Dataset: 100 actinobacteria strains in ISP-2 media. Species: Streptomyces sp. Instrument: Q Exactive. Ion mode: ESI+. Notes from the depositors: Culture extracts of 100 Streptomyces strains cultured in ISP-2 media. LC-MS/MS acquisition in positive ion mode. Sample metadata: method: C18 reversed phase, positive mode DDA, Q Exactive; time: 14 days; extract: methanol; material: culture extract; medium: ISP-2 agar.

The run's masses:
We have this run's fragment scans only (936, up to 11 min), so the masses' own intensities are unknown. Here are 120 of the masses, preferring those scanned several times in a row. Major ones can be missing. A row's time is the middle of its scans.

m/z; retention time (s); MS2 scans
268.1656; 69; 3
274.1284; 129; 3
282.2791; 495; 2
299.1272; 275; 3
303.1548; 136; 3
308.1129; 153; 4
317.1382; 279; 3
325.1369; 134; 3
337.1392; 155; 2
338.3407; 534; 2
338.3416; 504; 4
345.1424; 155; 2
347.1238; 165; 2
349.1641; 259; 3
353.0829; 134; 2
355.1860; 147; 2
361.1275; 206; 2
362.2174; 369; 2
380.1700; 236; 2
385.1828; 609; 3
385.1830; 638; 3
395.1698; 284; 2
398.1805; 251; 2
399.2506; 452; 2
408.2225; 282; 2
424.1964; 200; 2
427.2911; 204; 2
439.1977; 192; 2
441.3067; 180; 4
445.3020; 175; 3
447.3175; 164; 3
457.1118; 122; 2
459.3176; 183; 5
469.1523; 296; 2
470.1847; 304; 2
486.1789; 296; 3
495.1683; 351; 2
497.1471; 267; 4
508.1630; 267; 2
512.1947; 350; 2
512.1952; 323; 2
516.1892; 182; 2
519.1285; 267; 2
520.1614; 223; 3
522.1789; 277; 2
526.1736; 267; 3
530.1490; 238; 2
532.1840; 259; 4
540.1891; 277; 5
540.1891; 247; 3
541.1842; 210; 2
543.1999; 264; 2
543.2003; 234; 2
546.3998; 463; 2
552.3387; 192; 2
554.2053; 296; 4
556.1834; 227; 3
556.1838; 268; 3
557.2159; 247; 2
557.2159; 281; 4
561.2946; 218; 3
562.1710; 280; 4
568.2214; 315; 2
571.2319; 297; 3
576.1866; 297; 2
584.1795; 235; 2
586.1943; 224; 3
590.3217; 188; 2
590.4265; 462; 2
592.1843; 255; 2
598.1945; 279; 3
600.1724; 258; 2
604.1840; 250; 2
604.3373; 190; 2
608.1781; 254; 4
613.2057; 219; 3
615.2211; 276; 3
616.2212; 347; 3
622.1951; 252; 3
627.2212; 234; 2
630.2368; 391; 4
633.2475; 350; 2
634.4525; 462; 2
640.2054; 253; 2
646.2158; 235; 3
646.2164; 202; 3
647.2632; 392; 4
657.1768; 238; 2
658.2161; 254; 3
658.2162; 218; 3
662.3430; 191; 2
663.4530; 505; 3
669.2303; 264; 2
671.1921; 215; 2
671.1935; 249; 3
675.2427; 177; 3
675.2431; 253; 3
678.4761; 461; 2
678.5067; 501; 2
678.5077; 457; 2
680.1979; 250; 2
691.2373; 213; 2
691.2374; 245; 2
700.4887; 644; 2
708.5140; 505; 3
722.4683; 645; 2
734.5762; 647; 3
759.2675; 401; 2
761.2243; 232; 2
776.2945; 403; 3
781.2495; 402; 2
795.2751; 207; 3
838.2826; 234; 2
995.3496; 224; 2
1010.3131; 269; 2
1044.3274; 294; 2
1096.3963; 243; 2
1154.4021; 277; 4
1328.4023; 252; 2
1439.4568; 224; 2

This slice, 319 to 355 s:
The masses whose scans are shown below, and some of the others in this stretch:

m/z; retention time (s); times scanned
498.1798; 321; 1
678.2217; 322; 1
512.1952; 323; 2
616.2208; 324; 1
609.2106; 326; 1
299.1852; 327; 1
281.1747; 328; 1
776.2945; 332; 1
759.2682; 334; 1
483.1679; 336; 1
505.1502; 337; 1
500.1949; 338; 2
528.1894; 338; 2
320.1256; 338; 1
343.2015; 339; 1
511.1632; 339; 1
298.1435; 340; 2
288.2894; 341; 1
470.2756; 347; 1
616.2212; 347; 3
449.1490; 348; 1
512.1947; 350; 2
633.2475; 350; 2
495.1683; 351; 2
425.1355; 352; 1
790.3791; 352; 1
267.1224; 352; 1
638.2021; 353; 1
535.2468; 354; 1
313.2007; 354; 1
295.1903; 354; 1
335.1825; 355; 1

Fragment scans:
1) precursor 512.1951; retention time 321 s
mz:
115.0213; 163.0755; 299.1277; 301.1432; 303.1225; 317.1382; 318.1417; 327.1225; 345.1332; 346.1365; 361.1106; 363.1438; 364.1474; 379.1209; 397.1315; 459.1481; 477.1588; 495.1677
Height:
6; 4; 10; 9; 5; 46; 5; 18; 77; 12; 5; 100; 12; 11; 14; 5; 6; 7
Likely metal adduct ion.

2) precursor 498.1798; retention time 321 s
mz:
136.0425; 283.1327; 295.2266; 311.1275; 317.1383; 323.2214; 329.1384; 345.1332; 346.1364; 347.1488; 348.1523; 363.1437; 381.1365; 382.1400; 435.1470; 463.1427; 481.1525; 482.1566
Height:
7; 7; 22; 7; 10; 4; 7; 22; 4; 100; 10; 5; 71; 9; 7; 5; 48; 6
Precursor loses NH3 to 481.1525. Candidate ion formulas, none certain: C23H32NO9S+ 0.37.

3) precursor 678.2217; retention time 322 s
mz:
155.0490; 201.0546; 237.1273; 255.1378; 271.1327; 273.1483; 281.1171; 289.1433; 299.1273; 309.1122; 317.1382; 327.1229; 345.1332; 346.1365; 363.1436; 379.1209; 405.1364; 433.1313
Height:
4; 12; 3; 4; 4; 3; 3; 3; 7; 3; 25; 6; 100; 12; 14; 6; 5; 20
Candidate ion formulas, none certain: C26H41NNaO18+ 0.57; C32H40NO13S+ 0.26. If right, neutral C26H41NO18, [M+Na]+. Assuming C26H41NNaO18+: fragment formulas: 433.1313 C16H26NaO12+, 405.1364 C15H26NaO11+, 379.1209 C13H24NaO11+, 327.1229 C19H19O5+, 299.1273 C18H19O4+, 271.1327 C17H19O3+, 201.0546 C12H9O3+, 155.0490 C11H7O+.

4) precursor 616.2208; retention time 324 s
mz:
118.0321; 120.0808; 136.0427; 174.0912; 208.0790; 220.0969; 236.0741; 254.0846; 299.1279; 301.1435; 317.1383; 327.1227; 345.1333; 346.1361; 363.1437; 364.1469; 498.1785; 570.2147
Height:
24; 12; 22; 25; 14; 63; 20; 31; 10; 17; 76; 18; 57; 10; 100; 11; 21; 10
By mass alone: 120.0808 C8H10N+. Candidate ion formulas, none certain: C31H38NO10S+ 0.30.

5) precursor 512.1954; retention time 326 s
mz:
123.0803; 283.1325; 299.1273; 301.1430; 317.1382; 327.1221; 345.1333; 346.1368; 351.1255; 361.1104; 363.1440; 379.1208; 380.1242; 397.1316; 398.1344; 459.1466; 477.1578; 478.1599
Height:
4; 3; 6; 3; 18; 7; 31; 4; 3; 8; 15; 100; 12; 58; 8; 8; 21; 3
Likely metal adduct ion.

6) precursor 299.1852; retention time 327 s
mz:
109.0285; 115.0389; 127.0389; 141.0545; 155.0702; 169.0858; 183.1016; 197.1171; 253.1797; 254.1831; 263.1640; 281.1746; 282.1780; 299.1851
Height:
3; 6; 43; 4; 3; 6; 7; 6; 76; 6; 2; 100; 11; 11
Likely formula C16H26O5 ([M+H]+, ion C16H27O5+).
Peak formulas, by exact mass: 115.0389: C5H7O3+ (C11H20O2 lost) | 127.0389: C6H7O3+ (C10H20O2 lost) | 169.0858: C9H13O3+ (C7H14O2 lost) | 183.1016: C10H15O3+ (C6H12O2 lost) | 197.1171: C11H17O3+ (C5H10O2 lost) | 253.1797: C15H25O3+ (CH2O2 lost) | 281.1746: C16H25O4+ (H2O lost) | 299.1851: precursor

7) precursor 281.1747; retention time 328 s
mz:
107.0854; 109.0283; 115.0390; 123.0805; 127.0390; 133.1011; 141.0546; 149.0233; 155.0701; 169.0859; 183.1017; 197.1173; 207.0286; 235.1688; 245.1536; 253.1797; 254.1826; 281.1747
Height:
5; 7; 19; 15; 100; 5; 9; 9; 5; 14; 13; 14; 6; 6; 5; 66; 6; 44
Comes out with scan 6, and the two masses fit one molecule, C16H26O5, as [M+H]+ there and [M+H-H2O]+ here. The ion is then C16H25O4+.
Peak formulas, by exact mass: 107.0854: C8H11+ (C8H14O4 lost) | 109.0283: C6H5O2+ (C10H20O2 lost) | 115.0390: C5H7O3+ (C11H18O lost) | 123.0805: C8H11O+ (C8H14O3 lost) | 127.0390: C6H7O3+ (C10H18O lost) | 133.1011: C10H13+ (C6H12O4 lost) | 141.0546: C7H9O3+ (C9H16O lost) | 149.0233: C8H5O3+ | 155.0701: C8H11O3+ (C8H14O lost) | 169.0859: C9H13O3+ (C7H12O lost) | 183.1017: C10H15O3+ (C6H10O lost) | 197.1173: C11H17O3+ (C5H8O lost) | 235.1688: C15H23O2+ (CH2O2 lost) | 245.1536: C16H21O2+ (2 H2O lost) | 253.1797: C15H25O3+ (CO lost) | 281.1747: precursor

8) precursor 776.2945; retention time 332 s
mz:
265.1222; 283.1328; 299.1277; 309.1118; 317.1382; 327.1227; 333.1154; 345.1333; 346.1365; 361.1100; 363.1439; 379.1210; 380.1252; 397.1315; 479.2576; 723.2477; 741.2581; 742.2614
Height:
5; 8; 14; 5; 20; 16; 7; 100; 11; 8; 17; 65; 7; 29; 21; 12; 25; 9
Likely formula C38H46O14S ([M+NH4]+, ion C38H50NO14S+).
Peak formulas, by exact mass: 265.1222: C18H17O2+ | 283.1328: C18H19O3+ | 299.1277: C18H19O4+ | 309.1118: C19H17O4+ | 327.1227: C19H19O5+ | 333.1154: C18H21O4S+ | 361.1100: C19H21O5S+ | 379.1210: C19H23O6S+ | 397.1315: C19H25O7S+ | 479.2576: C33H35O3+ | 723.2477: C38H43O12S+ (2 H2O + NH3 lost) | 741.2581: C38H45O13S+ (H2O + NH3 lost)

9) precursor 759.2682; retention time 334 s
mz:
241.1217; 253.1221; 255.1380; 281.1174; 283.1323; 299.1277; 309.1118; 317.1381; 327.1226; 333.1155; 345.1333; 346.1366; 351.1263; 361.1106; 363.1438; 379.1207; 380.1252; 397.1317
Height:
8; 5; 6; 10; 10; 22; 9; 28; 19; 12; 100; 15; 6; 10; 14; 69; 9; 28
Elutes with scan 8, and the two masses fit one molecule, C38H46O14S, as [M+NH4]+ there and [M+H]+ here. The ion is then C38H47O14S+.
Peak formulas, by exact mass: 241.1217: C16H17O2+ | 253.1221: C17H17O2+ | 255.1380: C17H19O2+ | 281.1174: C18H17O3+ | 283.1323: C18H19O3+ | 299.1277: C18H19O4+ | 309.1118: C19H17O4+ | 327.1226: C19H19O5+ | 333.1155: C18H21O4S+ | 351.1263: C18H23O5S+ | 361.1106: C19H21O5S+ | 379.1207: C19H23O6S+ | 397.1317: C19H25O7S+

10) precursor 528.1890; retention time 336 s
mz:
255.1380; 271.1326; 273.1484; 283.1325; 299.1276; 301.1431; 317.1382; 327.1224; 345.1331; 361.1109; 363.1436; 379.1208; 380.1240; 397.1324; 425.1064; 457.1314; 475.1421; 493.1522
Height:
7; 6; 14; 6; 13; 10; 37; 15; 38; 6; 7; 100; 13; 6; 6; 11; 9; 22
Precursor loses H2O + NH3 to 493.1522. Candidate ion formulas, none certain: C24H34NO10S+ 0.54. Assuming C24H34NO10S+: peaks explained: 493.1522 C24H29O9S+, 475.1421 C24H27O8S+, 457.1314 C24H25O7S+, 425.1064 C23H21O6S+, 397.1324 C19H25O7S+, 379.1208 C19H23O6S+, 361.1109 C19H21O5S+, 327.1224 C19H19O5+, 301.1431 C18H21O4+, 299.1276 C18H19O4+, 283.1325 C18H19O3+, 273.1484 C17H21O3+, 271.1326 C17H19O3+, 255.1380 C17H19O2+.

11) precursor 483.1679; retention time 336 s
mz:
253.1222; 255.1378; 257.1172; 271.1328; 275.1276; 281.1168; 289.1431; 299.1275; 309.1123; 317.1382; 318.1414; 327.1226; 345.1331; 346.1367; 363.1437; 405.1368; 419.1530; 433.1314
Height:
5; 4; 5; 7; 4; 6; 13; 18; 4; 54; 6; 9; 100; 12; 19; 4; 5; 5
Candidate ion formulas, none certain: C25H28N2O6P+ 0.21.

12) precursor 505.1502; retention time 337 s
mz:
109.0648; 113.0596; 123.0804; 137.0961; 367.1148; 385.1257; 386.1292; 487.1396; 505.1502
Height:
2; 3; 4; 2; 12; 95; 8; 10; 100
Precursor loses H2O to 487.1396.

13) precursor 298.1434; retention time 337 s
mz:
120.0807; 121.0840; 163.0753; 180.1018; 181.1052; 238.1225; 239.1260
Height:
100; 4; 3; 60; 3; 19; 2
Composition C18H20NO3+; not identified further. Class: Carboxylic acids and derivatives.
Peak formulas, by exact mass: 120.0807: C8H10N+ (C10H10O3 lost) | 180.1018: C10H14NO2+ (C8H6O lost) | 238.1225: C16H16NO+ (C2H4O2 lost)

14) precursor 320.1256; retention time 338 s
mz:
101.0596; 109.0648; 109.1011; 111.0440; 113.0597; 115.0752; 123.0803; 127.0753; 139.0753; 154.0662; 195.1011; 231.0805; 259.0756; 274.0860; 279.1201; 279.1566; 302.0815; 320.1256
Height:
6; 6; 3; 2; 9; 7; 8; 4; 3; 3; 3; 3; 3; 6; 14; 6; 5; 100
Likely formula C18H19NO3 ([M+Na]+, ion C18H19NNaO3+). Class: Carboxylic acids and derivatives. This ion alone may not settle the call.
Peak formulas, by exact mass: 101.0596: C5H9O2+ | 109.0648: C7H9O+ | 109.1011: C8H13+ | 111.0440: C6H7O2+ | 113.0597: C6H9O2+ | 115.0752: C6H11O2+ | 123.0803: C8H11O+ (C10H8NNaO2 lost) | 127.0753: C7H11O2+ (C11H8NNaO lost) | 139.0753: C8H11O2+ (C10H8NNaO lost) | 195.1011: C11H15O3+ (C7H4NNa lost) | 231.0805: C17H11O+ | 320.1256: precursor

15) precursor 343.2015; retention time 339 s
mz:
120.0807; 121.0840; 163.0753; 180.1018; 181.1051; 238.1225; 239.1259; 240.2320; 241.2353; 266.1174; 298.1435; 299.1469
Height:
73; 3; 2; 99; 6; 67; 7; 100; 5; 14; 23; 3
Precursor loses C2H7N to 298.1435. By mass alone: 120.0807 C8H10N+. Possible markers: 120.0807 (phenylalanine immonium).

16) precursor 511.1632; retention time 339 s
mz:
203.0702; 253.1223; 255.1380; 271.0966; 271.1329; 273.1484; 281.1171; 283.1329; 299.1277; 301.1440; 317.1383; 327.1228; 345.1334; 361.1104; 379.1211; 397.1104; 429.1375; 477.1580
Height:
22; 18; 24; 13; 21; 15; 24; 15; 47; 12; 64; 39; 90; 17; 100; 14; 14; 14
Precursor loses C5H8O4 to 379.1211. Candidate ion formulas, none certain: C24H31O10S+ 0.11.

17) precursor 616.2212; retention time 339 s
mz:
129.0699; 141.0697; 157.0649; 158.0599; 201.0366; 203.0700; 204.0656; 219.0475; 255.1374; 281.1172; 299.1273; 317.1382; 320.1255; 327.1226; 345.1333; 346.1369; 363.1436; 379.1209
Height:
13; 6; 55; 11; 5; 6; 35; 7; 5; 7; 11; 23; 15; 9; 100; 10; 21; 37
Candidate ion formulas, none certain: C31H38NO10S+ 0.57. If right, neutral C31H37NO10S, [M+H]+. Assuming C31H38NO10S+: assigned ions: 379.1209 C19H23O6S+, 327.1226 C19H19O5+, 299.1273 C18H19O4+, 281.1172 C18H17O3+, 255.1374 C17H19O2+, 219.0475 C12H11O2S+, 204.0656 C11H10NO3+, 203.0700 C12H11O3+, 201.0366 C12H9OS+, 158.0599 C10H8NO+, 157.0649 C11H9O+, 141.0697 C11H9+, 129.0699 C10H9+.

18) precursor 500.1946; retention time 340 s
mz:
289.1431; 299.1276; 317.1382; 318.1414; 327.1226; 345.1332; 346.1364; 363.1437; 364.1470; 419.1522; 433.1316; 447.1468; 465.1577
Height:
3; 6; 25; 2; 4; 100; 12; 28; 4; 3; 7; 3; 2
Candidate ion formulas, none certain: C25H31N3O6P+ 0.10.

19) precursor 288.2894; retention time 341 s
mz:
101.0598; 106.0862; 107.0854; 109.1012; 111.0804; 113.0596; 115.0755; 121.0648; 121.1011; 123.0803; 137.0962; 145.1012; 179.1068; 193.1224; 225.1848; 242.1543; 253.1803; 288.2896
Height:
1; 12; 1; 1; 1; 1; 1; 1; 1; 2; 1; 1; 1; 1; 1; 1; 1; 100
Composition C17H38NO2+; not identified further. Class: Fatty Acyls.
Peak formulas, by exact mass: 101.0598: C5H9O2+ | 107.0854: C8H11+ | 109.1012: C8H13+ | 111.0804: C7H11O+ | 115.0755: C6H11O2+ | 121.1011: C9H13+ | 288.2896: precursor

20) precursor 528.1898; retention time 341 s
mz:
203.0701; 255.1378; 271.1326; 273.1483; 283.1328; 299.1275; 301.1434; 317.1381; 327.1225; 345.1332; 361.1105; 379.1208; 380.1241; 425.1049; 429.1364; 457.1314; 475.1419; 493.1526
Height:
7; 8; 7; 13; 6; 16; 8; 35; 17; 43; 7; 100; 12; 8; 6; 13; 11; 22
Precursor loses H2O + NH3 to 493.1526. Candidate ion formulas, none certain: C24H34NO10S+ 0.60. Assuming C24H34NO10S+: assigned ions: 493.1526 C24H29O9S+, 475.1419 C24H27O8S+, 457.1314 C24H25O7S+, 429.1364 C23H25O6S+, 425.1049 C23H21O6S+, 379.1208 C19H23O6S+, 361.1105 C19H21O5S+, 327.1225 C19H19O5+, 301.1434 C18H21O4+, 299.1275 C18H19O4+, 283.1328 C18H19O3+, 273.1483 C17H21O3+, 271.1326 C17H19O3+, 255.1378 C17H19O2+, 203.0701 C12H11O3+.

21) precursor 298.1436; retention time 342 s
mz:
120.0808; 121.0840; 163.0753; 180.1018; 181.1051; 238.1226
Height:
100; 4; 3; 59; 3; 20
Comes out with scan 14, and the two masses fit one molecule, C18H19NO3, as [M+Na]+ there and [M+H]+ here. That would make the ion C18H20NO3+.
Peak formulas, by exact mass: 120.0808: C8H10N+ (C10H10O3 lost) | 180.1018: C10H14NO2+ (C8H6O lost) | 238.1226: C16H16NO+ (C2H4O2 lost)

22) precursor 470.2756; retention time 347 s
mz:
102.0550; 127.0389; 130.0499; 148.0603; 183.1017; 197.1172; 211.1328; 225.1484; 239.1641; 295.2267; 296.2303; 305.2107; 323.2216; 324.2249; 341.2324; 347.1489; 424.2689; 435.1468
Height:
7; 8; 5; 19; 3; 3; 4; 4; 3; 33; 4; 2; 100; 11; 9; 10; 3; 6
Tentative composition C24H40NO8+.
Peak formulas, by exact mass: 102.0550: C4H8NO2+ | 127.0389: C6H7O3+ | 130.0499: C5H8NO3+ | 148.0603: C5H10NO4+ | 211.1328: C12H19O3+ | 225.1484: C13H21O3+ | 295.2267: C18H31O3+ (C6H9NO5 lost) | 323.2216: C19H31O4+ (C5H9NO4 lost) | 341.2324: C19H33O5+ (C5H7NO3 lost)

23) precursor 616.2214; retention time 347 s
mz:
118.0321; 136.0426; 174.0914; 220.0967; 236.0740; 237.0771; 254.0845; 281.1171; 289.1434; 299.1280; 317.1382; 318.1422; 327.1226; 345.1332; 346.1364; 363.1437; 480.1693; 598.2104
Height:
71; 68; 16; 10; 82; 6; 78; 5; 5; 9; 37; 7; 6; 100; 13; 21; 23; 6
Candidate ion formulas, none certain: C31H38NO10S+ 0.18.

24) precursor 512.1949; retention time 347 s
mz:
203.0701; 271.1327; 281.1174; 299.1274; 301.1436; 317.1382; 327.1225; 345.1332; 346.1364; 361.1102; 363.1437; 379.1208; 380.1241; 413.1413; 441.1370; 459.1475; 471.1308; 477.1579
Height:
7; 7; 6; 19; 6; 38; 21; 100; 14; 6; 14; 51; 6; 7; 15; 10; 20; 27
Likely metal adduct ion.

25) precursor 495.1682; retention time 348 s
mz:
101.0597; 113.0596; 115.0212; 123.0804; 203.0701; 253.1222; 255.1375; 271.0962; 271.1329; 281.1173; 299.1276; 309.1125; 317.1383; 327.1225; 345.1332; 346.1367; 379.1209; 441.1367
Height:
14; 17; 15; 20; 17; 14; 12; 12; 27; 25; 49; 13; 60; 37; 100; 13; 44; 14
Likely metal adduct ion.

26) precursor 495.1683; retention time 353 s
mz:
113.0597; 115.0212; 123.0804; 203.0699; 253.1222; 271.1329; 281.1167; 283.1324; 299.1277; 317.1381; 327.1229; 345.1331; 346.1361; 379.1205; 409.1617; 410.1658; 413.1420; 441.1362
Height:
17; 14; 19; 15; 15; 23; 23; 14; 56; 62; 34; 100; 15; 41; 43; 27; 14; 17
Likely metal adduct ion.

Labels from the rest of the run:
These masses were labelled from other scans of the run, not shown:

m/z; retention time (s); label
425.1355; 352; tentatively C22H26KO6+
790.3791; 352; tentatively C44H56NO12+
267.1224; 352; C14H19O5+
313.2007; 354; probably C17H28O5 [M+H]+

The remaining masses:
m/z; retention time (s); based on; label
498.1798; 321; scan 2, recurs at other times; no label (perhaps background, or a peak's tail)
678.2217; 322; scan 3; no label
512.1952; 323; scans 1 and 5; probably a metal adduct ion
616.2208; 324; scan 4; no label
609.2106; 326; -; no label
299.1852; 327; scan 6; probably C16H26O5 [M+H]+
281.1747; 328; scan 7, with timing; probably [M+H-H2O]+ of the molecule that gives 299.1852 (C16H26O5)
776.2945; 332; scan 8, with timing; probably [M+NH4]+ of the molecule that gives 759.2682 (C38H46O14S)
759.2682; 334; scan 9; probably C38H46O14S [M+H]+
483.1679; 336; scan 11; no label
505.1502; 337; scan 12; no label
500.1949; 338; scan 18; no label
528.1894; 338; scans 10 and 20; no label
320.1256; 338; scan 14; probably C18H19NO3 [M+Na]+
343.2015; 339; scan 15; no label
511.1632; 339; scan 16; no label
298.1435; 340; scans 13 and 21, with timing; probably [M+H]+ of the molecule that gives 320.1256 (C18H19NO3)
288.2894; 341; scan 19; C17H38NO2+
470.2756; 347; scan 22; tentatively C24H40NO8+
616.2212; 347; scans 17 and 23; no label
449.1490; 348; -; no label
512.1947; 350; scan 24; probably a metal adduct ion
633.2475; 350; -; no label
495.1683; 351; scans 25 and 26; probably a metal adduct ion
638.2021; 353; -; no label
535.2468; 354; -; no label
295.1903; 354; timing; probably [M+H-H2O]+ of the molecule that gives 313.2007 (C17H28O5)
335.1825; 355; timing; probably [M+Na]+ of the molecule that gives 313.2007 (C17H28O5)

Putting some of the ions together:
- At 327 s, 2 masses probably come from one molecule, C16H26O5: 299.1852 [M+H]+ and 281.1747 [M+H-H2O]+.
- At 334 s, 2 masses probably come from one molecule, C38H46O14S: 759.2682 [M+H]+ and 776.2945 [M+NH4]+.
- At 338 s, 2 masses probably come from one molecule, C18H19NO3: 320.1256 [M+Na]+ and 298.1435 [M+H]+.
- At 354 s, 3 masses probably come from one molecule, C17H28O5: 313.2007 [M+H]+, 335.1825 [M+Na]+ and 295.1903 [M+H-H2O]+.